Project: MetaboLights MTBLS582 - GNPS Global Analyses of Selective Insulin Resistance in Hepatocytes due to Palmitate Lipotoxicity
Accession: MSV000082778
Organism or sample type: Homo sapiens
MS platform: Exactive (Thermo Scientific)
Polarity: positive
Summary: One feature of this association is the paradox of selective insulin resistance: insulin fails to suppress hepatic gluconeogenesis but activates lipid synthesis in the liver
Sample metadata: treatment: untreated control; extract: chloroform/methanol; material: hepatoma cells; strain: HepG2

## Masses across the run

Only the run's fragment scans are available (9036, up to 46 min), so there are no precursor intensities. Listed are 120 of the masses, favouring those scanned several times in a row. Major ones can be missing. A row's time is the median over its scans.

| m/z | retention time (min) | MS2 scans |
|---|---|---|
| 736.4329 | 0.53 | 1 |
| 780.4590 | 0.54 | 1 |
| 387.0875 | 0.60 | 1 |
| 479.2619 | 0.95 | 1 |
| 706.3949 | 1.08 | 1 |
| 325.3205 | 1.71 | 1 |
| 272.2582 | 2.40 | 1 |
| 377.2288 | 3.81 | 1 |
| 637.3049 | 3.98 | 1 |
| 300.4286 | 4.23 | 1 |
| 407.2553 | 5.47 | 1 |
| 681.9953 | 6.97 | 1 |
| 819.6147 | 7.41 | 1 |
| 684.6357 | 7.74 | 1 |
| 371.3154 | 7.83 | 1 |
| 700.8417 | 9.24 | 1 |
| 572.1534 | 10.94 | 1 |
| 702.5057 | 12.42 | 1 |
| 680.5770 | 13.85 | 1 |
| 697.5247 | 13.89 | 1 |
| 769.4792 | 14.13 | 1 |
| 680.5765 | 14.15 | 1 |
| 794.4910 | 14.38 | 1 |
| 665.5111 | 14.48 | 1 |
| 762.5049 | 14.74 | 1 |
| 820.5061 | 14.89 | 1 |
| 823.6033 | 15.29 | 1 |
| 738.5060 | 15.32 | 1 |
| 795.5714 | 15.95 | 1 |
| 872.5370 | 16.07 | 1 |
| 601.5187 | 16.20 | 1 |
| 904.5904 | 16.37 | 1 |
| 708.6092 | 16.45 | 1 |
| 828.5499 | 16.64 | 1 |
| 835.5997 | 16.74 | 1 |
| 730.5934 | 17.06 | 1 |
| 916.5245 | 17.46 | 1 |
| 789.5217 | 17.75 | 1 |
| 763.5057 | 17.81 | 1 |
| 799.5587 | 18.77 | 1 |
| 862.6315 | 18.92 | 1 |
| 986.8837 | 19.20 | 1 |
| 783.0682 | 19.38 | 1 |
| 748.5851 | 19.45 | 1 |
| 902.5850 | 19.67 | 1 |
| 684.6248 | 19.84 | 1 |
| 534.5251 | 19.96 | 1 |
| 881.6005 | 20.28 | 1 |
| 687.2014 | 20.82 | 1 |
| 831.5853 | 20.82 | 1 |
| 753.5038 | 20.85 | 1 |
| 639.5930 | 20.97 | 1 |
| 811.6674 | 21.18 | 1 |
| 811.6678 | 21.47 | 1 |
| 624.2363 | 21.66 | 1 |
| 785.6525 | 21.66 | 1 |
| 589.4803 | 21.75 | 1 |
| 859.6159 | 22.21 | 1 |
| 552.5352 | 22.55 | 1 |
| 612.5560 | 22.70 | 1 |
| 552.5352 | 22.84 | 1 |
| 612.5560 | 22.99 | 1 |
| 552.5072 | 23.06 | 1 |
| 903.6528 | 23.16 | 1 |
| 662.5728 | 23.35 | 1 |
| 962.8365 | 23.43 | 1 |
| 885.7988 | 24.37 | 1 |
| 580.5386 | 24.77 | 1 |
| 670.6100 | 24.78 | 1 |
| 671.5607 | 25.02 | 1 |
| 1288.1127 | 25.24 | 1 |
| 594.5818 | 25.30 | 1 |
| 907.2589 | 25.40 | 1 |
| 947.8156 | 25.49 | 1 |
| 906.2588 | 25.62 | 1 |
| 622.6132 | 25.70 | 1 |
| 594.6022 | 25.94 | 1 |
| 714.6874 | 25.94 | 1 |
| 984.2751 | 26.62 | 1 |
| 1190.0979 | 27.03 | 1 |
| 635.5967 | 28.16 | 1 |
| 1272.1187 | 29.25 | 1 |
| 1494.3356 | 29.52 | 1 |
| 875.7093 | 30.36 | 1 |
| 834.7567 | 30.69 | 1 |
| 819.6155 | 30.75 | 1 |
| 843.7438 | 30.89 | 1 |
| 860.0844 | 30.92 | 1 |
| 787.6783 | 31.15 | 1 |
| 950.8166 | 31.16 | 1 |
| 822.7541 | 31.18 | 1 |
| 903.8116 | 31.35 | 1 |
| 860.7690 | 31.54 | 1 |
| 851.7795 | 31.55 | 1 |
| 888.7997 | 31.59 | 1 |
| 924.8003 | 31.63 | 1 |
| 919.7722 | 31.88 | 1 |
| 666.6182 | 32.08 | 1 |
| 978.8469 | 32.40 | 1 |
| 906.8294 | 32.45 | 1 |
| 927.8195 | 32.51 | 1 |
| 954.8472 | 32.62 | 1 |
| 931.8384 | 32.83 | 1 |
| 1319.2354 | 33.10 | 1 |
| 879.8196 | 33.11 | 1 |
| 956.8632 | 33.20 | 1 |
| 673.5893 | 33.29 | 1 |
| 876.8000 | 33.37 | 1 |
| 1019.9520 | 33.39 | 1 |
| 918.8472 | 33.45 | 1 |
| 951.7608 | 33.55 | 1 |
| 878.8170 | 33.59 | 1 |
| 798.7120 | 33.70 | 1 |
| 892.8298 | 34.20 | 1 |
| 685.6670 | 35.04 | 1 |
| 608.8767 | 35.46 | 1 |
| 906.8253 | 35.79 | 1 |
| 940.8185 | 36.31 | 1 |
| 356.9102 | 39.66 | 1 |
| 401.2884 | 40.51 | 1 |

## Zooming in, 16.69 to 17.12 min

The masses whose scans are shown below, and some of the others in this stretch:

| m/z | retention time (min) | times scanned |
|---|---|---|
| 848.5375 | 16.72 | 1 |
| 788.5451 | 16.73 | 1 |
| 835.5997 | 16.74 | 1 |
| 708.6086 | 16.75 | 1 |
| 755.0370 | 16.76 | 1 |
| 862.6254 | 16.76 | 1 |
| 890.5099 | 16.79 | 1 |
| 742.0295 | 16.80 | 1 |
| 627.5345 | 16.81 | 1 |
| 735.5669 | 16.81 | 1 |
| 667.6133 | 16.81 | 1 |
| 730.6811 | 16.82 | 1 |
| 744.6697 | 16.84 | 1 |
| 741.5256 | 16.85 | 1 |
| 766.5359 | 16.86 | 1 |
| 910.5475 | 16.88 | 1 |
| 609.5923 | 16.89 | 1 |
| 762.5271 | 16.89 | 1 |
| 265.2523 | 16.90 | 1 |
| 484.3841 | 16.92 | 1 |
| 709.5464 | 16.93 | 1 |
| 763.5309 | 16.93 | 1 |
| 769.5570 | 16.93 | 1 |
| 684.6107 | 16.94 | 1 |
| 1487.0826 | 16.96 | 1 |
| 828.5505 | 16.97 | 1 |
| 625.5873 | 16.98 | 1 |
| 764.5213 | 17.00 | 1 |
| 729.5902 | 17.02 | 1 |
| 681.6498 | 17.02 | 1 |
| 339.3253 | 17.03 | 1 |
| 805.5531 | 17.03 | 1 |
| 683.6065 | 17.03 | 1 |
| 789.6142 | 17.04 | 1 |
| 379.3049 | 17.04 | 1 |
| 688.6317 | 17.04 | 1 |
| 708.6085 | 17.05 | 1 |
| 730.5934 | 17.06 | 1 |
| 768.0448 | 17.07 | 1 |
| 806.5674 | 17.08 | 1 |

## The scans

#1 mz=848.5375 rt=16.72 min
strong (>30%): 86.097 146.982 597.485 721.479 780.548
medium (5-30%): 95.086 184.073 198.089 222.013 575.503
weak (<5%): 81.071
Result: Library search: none. Formula: undetermined. By mass alone: 95.086 C7H11+, 86.097 C5H12N+.

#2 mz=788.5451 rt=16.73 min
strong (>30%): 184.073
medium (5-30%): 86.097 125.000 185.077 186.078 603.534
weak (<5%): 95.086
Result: Probably PS 36:2, C42H78NO10P, as [M+H]+. (p = 0.84).
Peaks:
  184.073 C5H15NO4P+
  125.000 C2H6O4P+
  86.097 C5H12N+

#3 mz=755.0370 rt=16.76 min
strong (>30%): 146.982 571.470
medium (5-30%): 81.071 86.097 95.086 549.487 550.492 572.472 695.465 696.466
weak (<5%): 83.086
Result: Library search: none. Formula: undetermined. By mass alone: 95.086 C7H11+, 86.097 C5H12N+, 81.071 C6H9+. Possible markers: 86.097 (leucine or isoleucine immonium).

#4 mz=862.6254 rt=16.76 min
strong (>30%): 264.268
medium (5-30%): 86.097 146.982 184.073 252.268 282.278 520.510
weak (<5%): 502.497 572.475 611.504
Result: Ion formula C46H88NO13+; adduct and structure open.

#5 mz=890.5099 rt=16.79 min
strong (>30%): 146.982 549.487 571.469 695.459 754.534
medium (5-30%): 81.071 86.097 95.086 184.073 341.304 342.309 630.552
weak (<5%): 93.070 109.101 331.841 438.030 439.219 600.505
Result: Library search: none. Formula: undetermined. By mass alone: 95.086 C7H11+, 86.097 C5H12N+, 81.071 C6H9+.

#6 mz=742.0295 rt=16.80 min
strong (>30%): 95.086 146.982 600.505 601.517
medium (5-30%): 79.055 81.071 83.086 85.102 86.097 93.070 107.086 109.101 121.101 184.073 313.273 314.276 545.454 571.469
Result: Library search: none. Formula: undetermined. By mass alone: 121.101 C9H13+, 109.101 C8H13+, 107.086 C8H11+, 95.086 C7H11+, 93.070 C7H9+, 86.097 C5H12N+, 85.102 C6H13+, 83.086 C6H11+, 81.071 C6H9+, 79.055 C6H7+.

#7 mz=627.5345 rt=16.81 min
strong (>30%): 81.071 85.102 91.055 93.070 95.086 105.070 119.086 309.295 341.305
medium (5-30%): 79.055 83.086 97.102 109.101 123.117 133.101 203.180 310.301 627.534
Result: Ion formula C41H71O4+; adduct and structure open. (p = 0.96). Class: Glycerolipids.
Peaks:
  627.534 C41H71O4+ (precursor)
  203.180 C15H23+
  133.101 C10H13+
  123.117 C9H15+
  119.086 C9H11+
  109.101 C8H13+
  105.070 C8H9+
  97.102 C7H13+
  95.086 C7H11+
  93.070 C7H9+
  91.055 C7H7+
  85.102 C6H13+
  83.086 C6H11+
  81.071 C6H9+
  79.055 C6H7+

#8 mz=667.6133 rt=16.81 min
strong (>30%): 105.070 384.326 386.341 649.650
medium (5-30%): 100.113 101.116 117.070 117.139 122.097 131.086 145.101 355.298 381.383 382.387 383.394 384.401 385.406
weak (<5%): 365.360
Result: Ion formula probably C44H79N2O2+. This ion alone may not settle the call.

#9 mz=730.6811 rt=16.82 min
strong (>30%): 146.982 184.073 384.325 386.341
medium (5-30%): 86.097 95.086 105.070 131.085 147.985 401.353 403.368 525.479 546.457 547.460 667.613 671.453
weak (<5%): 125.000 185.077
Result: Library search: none. Formula: undetermined. By mass alone: 105.070 C8H9+, 95.086 C7H11+, 86.097 C5H12N+.

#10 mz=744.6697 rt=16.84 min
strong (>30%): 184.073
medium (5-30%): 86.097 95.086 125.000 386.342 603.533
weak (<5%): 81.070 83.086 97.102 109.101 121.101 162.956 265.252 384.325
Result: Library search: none. Formula: undetermined. By mass alone: 95.086 C7H11+, 86.097 C5H12N+.

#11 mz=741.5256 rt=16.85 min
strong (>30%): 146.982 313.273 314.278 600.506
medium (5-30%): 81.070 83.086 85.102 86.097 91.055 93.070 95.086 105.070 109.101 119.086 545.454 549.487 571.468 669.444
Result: Ion formula probably C41H75NO8P+. (p = 0.78) Class: Glycerophospholipids. What was isolated is the M+1 isotope of that ion.

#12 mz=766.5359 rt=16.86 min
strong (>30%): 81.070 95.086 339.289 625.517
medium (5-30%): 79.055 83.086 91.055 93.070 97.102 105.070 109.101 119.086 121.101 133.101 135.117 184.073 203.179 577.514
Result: Ion formula C43H77NO8P+; adduct and structure open. (p = 1.00). Class: Glycerophospholipids.
Peaks:
  203.179 C15H23+
  135.117 C10H15+
  133.101 C10H13+
  121.101 C9H13+
  119.086 C9H11+
  109.101 C8H13+
  105.070 C8H9+
  97.102 C7H13+
  95.086 C7H11+
  93.070 C7H9+
  91.055 C7H7+
  83.086 C6H11+
  81.070 C6H9+
  79.055 C6H7+

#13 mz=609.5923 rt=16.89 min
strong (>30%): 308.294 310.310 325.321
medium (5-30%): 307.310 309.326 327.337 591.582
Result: Ion formula C38H77N2O3+; adduct and structure open.

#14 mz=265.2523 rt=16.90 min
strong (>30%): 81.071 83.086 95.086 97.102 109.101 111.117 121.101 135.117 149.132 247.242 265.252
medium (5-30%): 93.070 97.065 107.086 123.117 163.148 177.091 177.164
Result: Ion formula C18H33O+; adduct and structure open. (p = 1.00). Class: Fatty Acyls.
Peaks:
  265.252 C18H33O+ (precursor)
  177.164 C13H21+ (loss of C5H12O)
  163.148 C12H19+
  149.132 C11H17+
  135.117 C10H15+
  123.117 C9H15+
  121.101 C9H13+
  111.117 C8H15+
  109.101 C8H13+
  107.086 C8H11+
  97.102 C7H13+
  97.065 C6H9O+
  95.086 C7H11+
  93.070 C7H9+
  83.086 C6H11+
  81.071 C6H9+

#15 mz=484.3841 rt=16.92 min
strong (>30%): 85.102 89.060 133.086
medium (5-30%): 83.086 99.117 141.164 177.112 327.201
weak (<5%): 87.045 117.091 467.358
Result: [M+NH4]+ of C24H50O8; a weak lead is CCCCCCCCCCOCCOCCOCCOCCOCCOCCOCCO or something close to it. (p = 0.54). Class: Organooxygen compounds.
Peaks:
  467.358 C24H51O8+ (loss of NH3)
  141.164 C10H21+
  133.086 C6H13O3+
  117.091 C6H13O2+
  99.117 C7H15+
  89.060 C4H9O2+
  87.045 C4H7O2+
  85.102 C6H13+
  83.086 C6H11+

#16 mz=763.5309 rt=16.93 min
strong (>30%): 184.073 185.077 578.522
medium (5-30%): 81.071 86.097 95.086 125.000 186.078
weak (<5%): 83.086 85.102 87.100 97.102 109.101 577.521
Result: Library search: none. Formula: undetermined. By mass alone: 95.086 C7H11+, 86.097 C5H12N+, 81.071 C6H9+.

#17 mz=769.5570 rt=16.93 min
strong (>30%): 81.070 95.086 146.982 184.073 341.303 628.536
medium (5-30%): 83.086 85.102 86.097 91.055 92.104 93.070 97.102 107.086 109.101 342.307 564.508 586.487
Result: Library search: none. Formula: undetermined. By mass alone: 109.101 C8H13+, 107.086 C8H11+, 97.102 C7H13+, 95.086 C7H11+, 93.070 C7H9+, 91.055 C7H7+, 86.097 C5H12N+, 85.102 C6H13+, 83.086 C6H11+, 81.070 C6H9+. Possible markers: 91.055 (benzyl or tropylium).

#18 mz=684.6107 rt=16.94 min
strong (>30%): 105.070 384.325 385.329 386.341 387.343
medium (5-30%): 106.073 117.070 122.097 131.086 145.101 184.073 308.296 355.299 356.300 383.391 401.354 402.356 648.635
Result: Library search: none. Formula: undetermined. By mass alone: 131.086 C10H11+, 122.097 C8H12N+, 117.070 C9H9+, 105.070 C8H9+.

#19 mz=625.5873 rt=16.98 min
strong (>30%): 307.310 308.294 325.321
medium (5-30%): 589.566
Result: Ion formula probably C38H77N2O4+. This ion alone may not settle the call.

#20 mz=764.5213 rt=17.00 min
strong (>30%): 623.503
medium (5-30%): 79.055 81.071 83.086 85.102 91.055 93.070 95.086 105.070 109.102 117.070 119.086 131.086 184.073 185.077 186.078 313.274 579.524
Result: Ion formula C43H75NO8P+; adduct and structure open. (p = 1.00). Class: Glycerophospholipids.
Peaks:
  313.274 C19H37O3+
  186.078 C8H12NO4+
  184.073 C5H15NO4P+
  131.086 C10H11+
  119.086 C9H11+
  117.070 C9H9+
  109.102 C8H13+
  105.070 C8H9+
  95.086 C7H11+
  93.070 C7H9+
  91.055 C7H7+
  85.102 C6H13+
  83.086 C6H11+
  81.071 C6H9+
  79.055 C6H7+

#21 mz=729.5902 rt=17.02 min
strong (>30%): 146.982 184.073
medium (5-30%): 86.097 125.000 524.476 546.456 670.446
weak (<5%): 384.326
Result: Likely formula C41H81N2O6P ([M+H]+, ion C41H82N2O6P+). (p = 0.90). Class: Sphingolipids.
Peaks:
  184.073 C5H15NO4P+
  125.000 C2H6O4P+
  86.097 C5H12N+

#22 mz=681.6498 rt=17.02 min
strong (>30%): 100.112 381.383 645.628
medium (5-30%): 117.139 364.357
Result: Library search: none. Formula: undetermined. By mass alone: 117.139 C6H17N2+, 100.112 C6H14N+.

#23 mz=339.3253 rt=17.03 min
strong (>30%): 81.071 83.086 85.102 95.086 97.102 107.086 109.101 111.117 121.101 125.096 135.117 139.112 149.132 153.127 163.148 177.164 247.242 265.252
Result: Ion formula C22H43O2+; adduct and structure open. (p = 1.00). Class: Fatty Acyls.
Peaks:
  177.164 C13H21+
  163.148 C12H19+
  153.127 C10H17O+
  149.132 C11H17+
  139.112 C9H15O+
  135.117 C10H15+
  125.096 C8H13O+
  121.101 C9H13+
  111.117 C8H15+
  109.101 C8H13+
  107.086 C8H11+
  97.102 C7H13+
  95.086 C7H11+
  85.102 C6H13+
  83.086 C6H11+
  81.071 C6H9+

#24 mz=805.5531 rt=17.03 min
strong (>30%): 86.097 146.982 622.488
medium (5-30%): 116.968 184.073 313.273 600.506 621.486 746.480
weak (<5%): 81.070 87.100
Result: Tentatively the lipid PC 36:4 (C44H80NO8P, [M+Na]+). What was isolated is the M+1 isotope of that ion. (p = 0.51)

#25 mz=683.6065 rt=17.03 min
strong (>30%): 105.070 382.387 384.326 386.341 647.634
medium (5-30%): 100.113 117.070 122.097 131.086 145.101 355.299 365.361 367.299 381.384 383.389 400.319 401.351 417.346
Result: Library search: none. Formula: undetermined. By mass alone: 131.086 C10H11+, 122.097 C8H12N+, 117.070 C9H9+, 105.070 C8H9+, 100.113 C6H14N+.

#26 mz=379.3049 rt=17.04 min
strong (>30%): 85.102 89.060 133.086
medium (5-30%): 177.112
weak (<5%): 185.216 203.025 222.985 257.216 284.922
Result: [M+H]+ of C20H42O6; a weak lead is 2-[2-[2-[2-(2-decoxyethoxy)ethoxy]ethoxy]ethoxy]ethanol, CCCCCCCCCCOCCOCCOCCOCCOCCO or something close to it. (p = 0.51). Class: Organooxygen compounds.
Peaks:
  177.112 C8H17O4+
  133.086 C6H13O3+
  89.060 C4H9O2+
  85.102 C6H13+
Ranked candidates for C20H42O6 [M+H]+:
  2-[2-[2-[2-(2-decoxyethoxy)ethoxy]ethoxy]ethoxy]ethanol, CCCCCCCCCCOCCOCCOCCOCCOCCO (0.36)
  CCCCCCC(C)CCOCCOCCOCCOCCOCCO (0.06)
  none of these (0.58)

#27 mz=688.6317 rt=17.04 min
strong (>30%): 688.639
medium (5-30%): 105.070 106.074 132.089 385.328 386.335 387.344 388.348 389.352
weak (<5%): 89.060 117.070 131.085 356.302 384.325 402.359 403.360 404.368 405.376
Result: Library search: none. Formula: undetermined. By mass alone: 117.070 C9H9+, 105.070 C8H9+, 89.060 C4H9O2+.

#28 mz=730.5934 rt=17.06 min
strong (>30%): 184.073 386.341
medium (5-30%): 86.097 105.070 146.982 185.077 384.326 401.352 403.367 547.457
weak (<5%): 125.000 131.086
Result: Probably SM 36:2;O2, C41H81N2O6P, as [M+H]+. What was isolated is the M+1 isotope of that ion. (p = 0.71)

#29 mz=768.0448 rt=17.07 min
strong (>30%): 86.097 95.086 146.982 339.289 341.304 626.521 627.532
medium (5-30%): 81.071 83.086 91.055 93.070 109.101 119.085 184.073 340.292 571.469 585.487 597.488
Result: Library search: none. Formula: undetermined. By mass alone: 119.085 C9H11+, 109.101 C8H13+, 95.086 C7H11+, 93.070 C7H9+, 91.055 C7H7+, 86.097 C5H12N+, 83.086 C6H11+, 81.071 C6H9+. Possible markers: 91.055 (benzyl or tropylium).

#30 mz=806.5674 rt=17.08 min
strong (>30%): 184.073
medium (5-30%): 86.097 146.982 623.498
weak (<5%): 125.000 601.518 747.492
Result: Likely formula C46H80NO8P ([M+H]+, ion C46H81NO8P+). (p = 0.90). Class: Glycerophospholipids.
Peaks:
  184.073 C5H15NO4P+
  125.000 C2H6O4P+
  86.097 C5H12N+

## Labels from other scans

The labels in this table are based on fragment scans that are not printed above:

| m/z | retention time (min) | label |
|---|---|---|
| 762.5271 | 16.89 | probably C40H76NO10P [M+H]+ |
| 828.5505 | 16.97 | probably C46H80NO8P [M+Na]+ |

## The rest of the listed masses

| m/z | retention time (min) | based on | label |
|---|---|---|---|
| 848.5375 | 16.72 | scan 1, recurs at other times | unlabelled (perhaps background, or a peak's tail) |
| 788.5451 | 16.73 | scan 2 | likely PS 36:2, C42H78NO10P [M+H]+ |
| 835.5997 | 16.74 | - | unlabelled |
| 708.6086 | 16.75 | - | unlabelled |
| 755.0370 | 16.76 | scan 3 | unlabelled |
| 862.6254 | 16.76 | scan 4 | probably C46H88NO13+ |
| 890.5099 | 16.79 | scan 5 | unlabelled |
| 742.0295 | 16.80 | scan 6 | unlabelled |
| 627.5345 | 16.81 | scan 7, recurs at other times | C41H71O4+ (perhaps background, or a peak's tail) |
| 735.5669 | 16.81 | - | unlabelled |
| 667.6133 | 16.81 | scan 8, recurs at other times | tentatively C44H79N2O2+ (perhaps background, or a peak's tail) |
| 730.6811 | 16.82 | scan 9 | unlabelled |
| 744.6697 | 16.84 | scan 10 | unlabelled |
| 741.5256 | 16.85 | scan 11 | perhaps an isotope peak of C41H75NO8P+ |
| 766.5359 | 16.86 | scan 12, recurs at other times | C43H77NO8P+ (perhaps background, or a peak's tail) |
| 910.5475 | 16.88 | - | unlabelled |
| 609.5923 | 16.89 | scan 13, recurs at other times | probably C38H77N2O3+ (perhaps background, or a peak's tail) |
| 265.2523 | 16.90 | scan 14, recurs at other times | C18H33O+ (perhaps background, or a peak's tail) |
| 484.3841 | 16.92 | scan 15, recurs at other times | tentatively CCCCCCCCCCOCCOCCOCCOCCOCCOCCOCCO or an isomer, C24H50O8 [M+NH4]+, usually a lab contaminant (perhaps background, or a peak's tail) |
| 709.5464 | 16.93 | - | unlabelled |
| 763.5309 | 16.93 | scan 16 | unlabelled |
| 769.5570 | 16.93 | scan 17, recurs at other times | unlabelled (perhaps background, or a peak's tail) |
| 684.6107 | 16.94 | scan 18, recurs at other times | unlabelled (perhaps background, or a peak's tail) |
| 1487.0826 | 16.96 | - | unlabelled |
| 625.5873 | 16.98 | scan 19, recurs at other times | tentatively C38H77N2O4+ (perhaps background, or a peak's tail) |
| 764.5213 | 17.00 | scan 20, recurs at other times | C43H75NO8P+ (perhaps background, or a peak's tail) |
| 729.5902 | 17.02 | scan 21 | probably C41H81N2O6P [M+H]+ |
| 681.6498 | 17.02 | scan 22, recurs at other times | unlabelled (perhaps background, or a peak's tail) |
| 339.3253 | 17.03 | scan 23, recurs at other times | C22H43O2+ (perhaps background, or a peak's tail) |
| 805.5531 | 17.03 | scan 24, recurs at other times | perhaps an isotope peak of C44H80NNaO8P+ (perhaps background, or a peak's tail) |
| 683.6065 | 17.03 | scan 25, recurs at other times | unlabelled (perhaps background, or a peak's tail) |
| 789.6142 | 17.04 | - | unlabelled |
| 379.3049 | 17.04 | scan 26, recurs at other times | tentatively 2-[2-[2-[2-(2-decoxyethoxy)ethoxy]ethoxy]ethoxy]ethanol or an isomer, C20H42O6 [M+H]+, usually a lab contaminant (perhaps background, or a peak's tail) |
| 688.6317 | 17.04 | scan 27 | unlabelled |
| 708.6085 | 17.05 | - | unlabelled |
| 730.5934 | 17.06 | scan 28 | perhaps an isotope peak of C41H82N2O6P+ |
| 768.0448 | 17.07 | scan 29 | unlabelled |
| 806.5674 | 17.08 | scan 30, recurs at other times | probably C46H80NO8P [M+H]+ (perhaps background, or a peak's tail) |